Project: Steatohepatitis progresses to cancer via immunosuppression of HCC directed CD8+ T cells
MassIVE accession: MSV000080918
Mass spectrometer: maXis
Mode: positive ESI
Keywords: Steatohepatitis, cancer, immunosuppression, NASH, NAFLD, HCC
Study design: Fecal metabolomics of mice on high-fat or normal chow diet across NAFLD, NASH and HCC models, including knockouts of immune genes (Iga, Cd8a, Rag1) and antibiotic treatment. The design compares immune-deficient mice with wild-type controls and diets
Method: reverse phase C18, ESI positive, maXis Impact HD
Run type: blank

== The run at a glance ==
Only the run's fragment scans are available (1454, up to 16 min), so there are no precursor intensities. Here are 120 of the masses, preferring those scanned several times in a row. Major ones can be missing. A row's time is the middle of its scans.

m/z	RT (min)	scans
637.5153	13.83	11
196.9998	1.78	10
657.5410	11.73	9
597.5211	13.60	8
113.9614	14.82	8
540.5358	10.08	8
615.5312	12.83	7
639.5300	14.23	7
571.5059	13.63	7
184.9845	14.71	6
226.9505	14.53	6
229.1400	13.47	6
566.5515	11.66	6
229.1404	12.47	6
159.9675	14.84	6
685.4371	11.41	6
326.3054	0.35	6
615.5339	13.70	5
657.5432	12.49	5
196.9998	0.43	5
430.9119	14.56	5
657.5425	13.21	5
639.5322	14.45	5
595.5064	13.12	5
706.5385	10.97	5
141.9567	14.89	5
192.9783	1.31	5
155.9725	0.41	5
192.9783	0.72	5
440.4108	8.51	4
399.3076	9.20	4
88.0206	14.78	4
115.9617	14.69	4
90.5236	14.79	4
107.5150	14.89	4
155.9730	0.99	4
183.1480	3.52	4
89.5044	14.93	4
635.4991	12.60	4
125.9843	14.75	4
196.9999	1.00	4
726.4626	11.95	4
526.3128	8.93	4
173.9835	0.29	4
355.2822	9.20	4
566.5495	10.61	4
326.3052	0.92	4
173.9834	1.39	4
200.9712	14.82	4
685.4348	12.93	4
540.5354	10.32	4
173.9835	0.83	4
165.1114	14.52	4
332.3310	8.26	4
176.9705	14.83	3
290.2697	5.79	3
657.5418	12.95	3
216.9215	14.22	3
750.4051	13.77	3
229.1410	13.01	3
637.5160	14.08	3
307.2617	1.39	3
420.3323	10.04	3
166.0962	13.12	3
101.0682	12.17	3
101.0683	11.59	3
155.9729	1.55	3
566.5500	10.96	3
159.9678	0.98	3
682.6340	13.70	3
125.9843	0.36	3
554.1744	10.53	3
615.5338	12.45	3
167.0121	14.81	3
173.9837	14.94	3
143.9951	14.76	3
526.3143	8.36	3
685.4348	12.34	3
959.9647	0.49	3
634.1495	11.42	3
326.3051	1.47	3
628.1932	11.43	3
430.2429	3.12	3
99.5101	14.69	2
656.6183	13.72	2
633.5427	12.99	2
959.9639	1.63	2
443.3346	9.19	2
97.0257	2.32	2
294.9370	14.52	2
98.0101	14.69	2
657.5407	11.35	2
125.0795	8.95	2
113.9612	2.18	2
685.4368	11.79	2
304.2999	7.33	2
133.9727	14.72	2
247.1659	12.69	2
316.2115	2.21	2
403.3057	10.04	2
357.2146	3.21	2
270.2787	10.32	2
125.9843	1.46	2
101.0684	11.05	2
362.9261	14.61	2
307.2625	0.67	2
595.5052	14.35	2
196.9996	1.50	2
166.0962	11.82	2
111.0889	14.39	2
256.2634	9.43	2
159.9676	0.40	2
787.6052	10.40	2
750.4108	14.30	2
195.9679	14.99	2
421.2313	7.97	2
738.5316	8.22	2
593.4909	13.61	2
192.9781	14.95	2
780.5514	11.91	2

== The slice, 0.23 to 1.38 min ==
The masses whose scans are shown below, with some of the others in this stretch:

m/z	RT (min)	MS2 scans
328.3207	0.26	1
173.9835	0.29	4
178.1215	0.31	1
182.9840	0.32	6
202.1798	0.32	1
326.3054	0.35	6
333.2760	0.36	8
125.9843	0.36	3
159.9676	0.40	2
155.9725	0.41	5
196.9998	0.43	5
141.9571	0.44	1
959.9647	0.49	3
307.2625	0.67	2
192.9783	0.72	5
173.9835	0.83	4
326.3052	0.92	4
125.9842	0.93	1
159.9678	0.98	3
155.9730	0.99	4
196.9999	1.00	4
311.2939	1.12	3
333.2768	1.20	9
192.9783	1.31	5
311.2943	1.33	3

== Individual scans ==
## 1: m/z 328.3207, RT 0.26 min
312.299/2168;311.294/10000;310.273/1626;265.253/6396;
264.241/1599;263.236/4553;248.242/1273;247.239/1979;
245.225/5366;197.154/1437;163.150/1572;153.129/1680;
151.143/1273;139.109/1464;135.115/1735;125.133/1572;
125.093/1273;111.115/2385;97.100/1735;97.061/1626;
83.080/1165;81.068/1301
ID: Best ion formula, uncertain: C20H42NO2+. Some main peaks are unassigned, so the spectrum may be mixed.

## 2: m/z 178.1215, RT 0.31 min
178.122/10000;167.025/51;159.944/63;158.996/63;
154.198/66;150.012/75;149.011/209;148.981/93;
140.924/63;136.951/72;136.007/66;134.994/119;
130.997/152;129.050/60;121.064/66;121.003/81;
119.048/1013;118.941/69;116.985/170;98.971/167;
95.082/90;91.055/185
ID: Ion formula C11H16NO+; adduct and structure open. This scan alone may not settle the call. (p = 0.97).
Possible structures for C11H16NO [M]+ (probability):
trimethyl(phenacyl)azanium, C[N+](C)(C)CC(=O)c1ccccc1 (14%)
trimethyl-(4-methylbenzoyl)azanium, Cc1ccc(C(=O)[N+](C)(C)C)cc1 (9%)
(2-formylphenyl)methyl-trimethylazanium, C[N+](C)(C)Cc1ccccc1C=O (8%)
[(E)-2-(4-hydroxyphenyl)ethenyl]-trimethylazanium, C[N+](C)(C)C=Cc1ccc(O)cc1 (4%)
not listed (65%)
Peak assignments:
91.055 = C7H7+
119.048 = C8H7O+
121.064 = C8H9O+
178.122 = precursor

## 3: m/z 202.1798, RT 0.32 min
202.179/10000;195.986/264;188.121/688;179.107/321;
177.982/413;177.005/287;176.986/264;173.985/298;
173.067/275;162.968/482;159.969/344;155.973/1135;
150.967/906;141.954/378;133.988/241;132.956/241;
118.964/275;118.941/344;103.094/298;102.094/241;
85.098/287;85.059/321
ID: Best ion formula, uncertain: C11H24NO2+.

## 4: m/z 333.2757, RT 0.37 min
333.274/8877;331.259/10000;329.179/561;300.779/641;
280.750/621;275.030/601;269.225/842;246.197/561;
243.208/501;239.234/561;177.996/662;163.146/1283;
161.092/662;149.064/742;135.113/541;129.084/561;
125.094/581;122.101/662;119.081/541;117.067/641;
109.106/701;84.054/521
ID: Ion formula C20H38NaO2+; adduct and structure open. Another ion of the same compound would help confirm this.

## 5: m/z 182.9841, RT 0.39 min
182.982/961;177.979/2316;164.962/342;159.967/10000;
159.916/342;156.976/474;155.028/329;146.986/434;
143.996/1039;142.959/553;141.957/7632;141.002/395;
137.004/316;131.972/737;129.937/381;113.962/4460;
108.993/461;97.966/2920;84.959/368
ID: Reads as inorganic or metal-containing ion. (p = 0.80)

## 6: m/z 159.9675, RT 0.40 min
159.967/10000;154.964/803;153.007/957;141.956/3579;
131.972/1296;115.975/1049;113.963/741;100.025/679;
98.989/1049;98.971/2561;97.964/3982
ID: Reads as inorganic or metal-containing ion. (p = 0.80)

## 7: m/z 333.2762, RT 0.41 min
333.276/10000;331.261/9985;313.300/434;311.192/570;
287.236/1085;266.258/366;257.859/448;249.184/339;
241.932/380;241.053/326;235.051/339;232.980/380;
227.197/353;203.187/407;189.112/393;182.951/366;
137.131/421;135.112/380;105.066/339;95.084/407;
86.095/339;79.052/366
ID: Best ion formula, uncertain: C20H38NaO2+. Another ion of the same compound would help confirm this.

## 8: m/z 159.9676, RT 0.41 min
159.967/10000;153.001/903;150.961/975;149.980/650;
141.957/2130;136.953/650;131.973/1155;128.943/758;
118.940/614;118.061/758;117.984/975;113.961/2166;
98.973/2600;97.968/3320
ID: Probably not a sample metabolite as such: calcium adduct ion, CaC4H3NO2Na+. (p = 0.83)

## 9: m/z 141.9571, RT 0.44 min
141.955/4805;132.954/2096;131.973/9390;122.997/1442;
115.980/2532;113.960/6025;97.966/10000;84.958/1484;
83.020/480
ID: Reads as inorganic or metal-containing ion. (p = 0.80)

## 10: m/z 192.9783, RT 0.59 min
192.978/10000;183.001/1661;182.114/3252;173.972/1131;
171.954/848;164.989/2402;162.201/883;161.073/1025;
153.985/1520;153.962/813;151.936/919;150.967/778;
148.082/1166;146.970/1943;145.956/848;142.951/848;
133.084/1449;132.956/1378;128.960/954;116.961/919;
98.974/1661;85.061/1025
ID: Neutral losses: C2H2O to 150.967, C2H4O2 to 132.956.

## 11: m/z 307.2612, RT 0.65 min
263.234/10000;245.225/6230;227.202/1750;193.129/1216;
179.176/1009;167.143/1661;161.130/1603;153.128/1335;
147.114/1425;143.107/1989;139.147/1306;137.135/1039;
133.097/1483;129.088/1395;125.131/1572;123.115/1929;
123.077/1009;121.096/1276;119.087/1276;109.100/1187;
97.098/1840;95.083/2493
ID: Best ion formula, uncertain: C20H35O2+. (p = 0.78).
Peak assignments:
109.100 = C8H13+
119.087 = C9H11+
123.115 = C9H15+
139.147 = C10H19+
143.107 = C8H15O2+
153.128 = C10H17O+
167.143 = C11H19O+
227.202 = C14H27O2+
245.225 = C18H29+
263.234 = C18H31O+

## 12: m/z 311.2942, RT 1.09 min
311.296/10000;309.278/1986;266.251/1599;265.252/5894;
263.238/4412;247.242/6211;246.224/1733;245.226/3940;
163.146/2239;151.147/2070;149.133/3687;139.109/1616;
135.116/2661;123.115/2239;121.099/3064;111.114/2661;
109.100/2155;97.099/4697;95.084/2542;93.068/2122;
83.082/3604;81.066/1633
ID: Likely the lipid FA 18:1 ethyl ester (C20H38O2, [M+H]+). (p = 0.90).
Peak assignments:
95.084 = C7H11+
109.100 = C8H13+
123.115 = C9H15+
135.116 = C10H15+
149.133 = C11H17+
151.147 = C11H19+
163.146 = C12H19+
245.226 = C18H29+
247.242 = C18H31+
263.238 = C18H31O+
265.252 = C18H33O+
311.296 = precursor

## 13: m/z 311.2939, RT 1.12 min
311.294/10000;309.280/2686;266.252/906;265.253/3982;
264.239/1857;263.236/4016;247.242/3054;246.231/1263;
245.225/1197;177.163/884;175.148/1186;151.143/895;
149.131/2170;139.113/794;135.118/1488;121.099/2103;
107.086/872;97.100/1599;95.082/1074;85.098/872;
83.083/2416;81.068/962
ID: Likely the lipid FA 18:1 ethyl ester (C20H38O2, [M+H]+).

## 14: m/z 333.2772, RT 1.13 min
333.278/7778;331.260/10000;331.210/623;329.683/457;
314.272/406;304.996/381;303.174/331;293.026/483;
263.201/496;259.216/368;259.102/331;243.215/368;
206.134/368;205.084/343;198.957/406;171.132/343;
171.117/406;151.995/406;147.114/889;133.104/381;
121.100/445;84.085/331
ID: Ion formula C20H38NaO2+; adduct and structure open. Another ion of the same compound would help confirm this.

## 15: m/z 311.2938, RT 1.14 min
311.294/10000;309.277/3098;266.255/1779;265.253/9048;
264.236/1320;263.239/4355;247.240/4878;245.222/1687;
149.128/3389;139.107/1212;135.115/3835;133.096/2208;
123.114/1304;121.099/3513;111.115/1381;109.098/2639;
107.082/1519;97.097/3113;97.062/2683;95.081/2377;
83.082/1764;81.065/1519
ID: Ion formula C20H39O2+; adduct and structure open. This scan alone may not settle the call. Some main peaks are unassigned, so the spectrum may be mixed.

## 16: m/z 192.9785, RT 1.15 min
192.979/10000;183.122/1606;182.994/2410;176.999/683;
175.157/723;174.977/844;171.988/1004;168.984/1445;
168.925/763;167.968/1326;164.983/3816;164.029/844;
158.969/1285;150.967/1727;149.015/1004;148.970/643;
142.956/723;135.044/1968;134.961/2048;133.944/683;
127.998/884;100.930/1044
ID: Neutral losses: CO to 164.983, C2H2O to 150.967.

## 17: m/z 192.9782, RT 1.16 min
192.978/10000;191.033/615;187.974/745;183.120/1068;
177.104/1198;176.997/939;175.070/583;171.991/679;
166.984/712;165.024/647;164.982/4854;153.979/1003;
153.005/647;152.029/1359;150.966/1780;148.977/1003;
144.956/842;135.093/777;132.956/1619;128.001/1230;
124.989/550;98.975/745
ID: Neutral losses: CO to 164.982, C2H2O to 150.966, C2H4O2 to 132.956.

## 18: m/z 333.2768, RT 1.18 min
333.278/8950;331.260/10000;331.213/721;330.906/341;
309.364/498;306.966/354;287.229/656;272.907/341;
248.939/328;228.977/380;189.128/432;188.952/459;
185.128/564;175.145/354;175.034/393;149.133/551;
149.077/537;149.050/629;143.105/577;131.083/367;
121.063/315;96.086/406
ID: Ion formula C20H38NaO2+; adduct and structure open. Another ion of the same compound would help confirm this.

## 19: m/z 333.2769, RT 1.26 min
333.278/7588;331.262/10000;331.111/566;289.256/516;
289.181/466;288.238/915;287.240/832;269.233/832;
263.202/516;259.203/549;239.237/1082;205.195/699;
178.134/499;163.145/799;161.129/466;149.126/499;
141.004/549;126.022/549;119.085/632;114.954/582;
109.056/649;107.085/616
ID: Ion formula C20H38NaO2+; adduct and structure open. Another ion of the same compound would help confirm this.

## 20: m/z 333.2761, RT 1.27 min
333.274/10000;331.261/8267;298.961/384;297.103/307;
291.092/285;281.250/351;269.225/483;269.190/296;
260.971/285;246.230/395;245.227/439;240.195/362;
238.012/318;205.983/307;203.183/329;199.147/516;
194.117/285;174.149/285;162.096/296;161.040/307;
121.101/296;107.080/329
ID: Ion formula C20H38NaO2+; adduct and structure open. Another ion of the same compound would help confirm this.

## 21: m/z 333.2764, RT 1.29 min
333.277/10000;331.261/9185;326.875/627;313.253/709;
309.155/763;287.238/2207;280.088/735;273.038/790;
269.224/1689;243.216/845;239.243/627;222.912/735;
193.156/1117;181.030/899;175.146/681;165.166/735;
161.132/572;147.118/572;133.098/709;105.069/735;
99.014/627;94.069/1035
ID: Ion formula C20H38NaO2+; adduct and structure open. Another ion of the same compound would help confirm this.

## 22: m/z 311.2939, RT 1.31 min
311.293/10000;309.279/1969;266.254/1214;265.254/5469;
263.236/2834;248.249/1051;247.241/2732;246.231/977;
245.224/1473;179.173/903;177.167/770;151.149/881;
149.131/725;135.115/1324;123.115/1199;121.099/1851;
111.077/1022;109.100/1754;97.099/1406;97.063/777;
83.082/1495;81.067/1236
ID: [M+H]+ of FA 18:1 ethyl ester, C20H38O2. (p = 0.91).
Peak assignments:
109.100 = C8H13+
121.099 = C9H13+
135.115 = C10H15+
149.131 = C11H17+
151.149 = C11H19+
245.224 = C18H29+
247.241 = C18H31+
263.236 = C18H31O+
265.254 = C18H33O+
311.293 = precursor

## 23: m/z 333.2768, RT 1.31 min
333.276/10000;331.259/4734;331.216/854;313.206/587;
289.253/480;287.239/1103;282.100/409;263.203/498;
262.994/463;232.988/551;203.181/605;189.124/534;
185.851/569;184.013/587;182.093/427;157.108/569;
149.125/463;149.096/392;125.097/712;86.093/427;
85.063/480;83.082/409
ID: Ion formula C20H38NaO2+; adduct and structure open. Another ion of the same compound would help confirm this.

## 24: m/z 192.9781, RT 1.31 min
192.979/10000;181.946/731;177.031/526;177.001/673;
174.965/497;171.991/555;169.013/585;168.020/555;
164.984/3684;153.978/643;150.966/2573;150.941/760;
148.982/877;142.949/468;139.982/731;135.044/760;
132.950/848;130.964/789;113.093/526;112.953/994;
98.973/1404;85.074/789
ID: [M+H]+ of C9H4OS2; best candidate, uncertain: O=C1c2ccsc2-c2sccc21.

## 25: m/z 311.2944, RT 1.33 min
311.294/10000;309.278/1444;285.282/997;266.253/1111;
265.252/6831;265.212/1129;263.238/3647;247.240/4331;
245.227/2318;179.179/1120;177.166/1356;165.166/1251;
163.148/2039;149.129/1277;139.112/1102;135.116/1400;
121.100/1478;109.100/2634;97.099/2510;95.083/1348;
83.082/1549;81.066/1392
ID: Likely the lipid FA 18:1 ethyl ester (C20H38O2, [M+H]+). (p = 0.74).
Peak assignments:
109.100 = C8H13+
121.100 = C9H13+
135.116 = C10H15+
139.112 = C9H15O+
163.148 = C12H19+
179.179 = C13H23+
245.227 = C18H29+
247.240 = C18H31+
263.238 = C18H31O+
265.252 = C18H33O+
311.294 = precursor

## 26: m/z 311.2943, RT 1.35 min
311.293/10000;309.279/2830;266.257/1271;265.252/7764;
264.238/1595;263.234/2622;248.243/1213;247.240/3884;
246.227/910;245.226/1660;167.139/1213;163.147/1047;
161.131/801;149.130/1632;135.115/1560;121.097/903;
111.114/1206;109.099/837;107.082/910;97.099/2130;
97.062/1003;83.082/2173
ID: Ion formula C20H39O2+; adduct and structure open. This scan alone may not settle the call.

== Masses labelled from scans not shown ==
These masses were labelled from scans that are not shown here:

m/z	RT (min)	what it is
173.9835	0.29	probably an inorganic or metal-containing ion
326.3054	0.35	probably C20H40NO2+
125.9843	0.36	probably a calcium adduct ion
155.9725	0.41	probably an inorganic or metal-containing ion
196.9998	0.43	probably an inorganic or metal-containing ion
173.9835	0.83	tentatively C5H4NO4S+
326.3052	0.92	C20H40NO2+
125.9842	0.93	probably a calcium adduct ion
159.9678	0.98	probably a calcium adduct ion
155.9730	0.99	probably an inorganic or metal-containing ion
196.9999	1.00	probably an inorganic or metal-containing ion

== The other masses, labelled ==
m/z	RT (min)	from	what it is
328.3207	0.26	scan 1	tentatively C20H42NO2+ (the spectrum may be mixed)
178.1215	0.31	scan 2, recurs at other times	probably C11H16NO+ (perhaps background, or a peak's tail)
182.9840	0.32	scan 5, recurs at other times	probably an inorganic or metal-containing ion (perhaps background, or a peak's tail)
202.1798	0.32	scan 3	tentatively C11H24NO2+
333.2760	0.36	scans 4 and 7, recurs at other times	probably C20H38NaO2+ (perhaps background, or a peak's tail)
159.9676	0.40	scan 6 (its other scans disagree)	probably an inorganic or metal-containing ion
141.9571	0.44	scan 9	probably an inorganic or metal-containing ion
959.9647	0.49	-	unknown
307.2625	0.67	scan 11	tentatively C20H35O2+
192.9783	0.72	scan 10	unknown
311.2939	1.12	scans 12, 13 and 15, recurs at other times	likely FA 18:1 ethyl ester, C20H38O2 [M+H]+ (perhaps background, or a peak's tail)
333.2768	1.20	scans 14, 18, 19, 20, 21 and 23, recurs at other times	probably C20H38NaO2+ (perhaps background, or a peak's tail)
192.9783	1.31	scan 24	tentatively O=C1c2ccsc2-c2sccc21, C9H4OS2 [M+H]+
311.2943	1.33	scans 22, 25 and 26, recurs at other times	FA 18:1 ethyl ester, C20H38O2 [M+H]+ (perhaps background, or a peak's tail)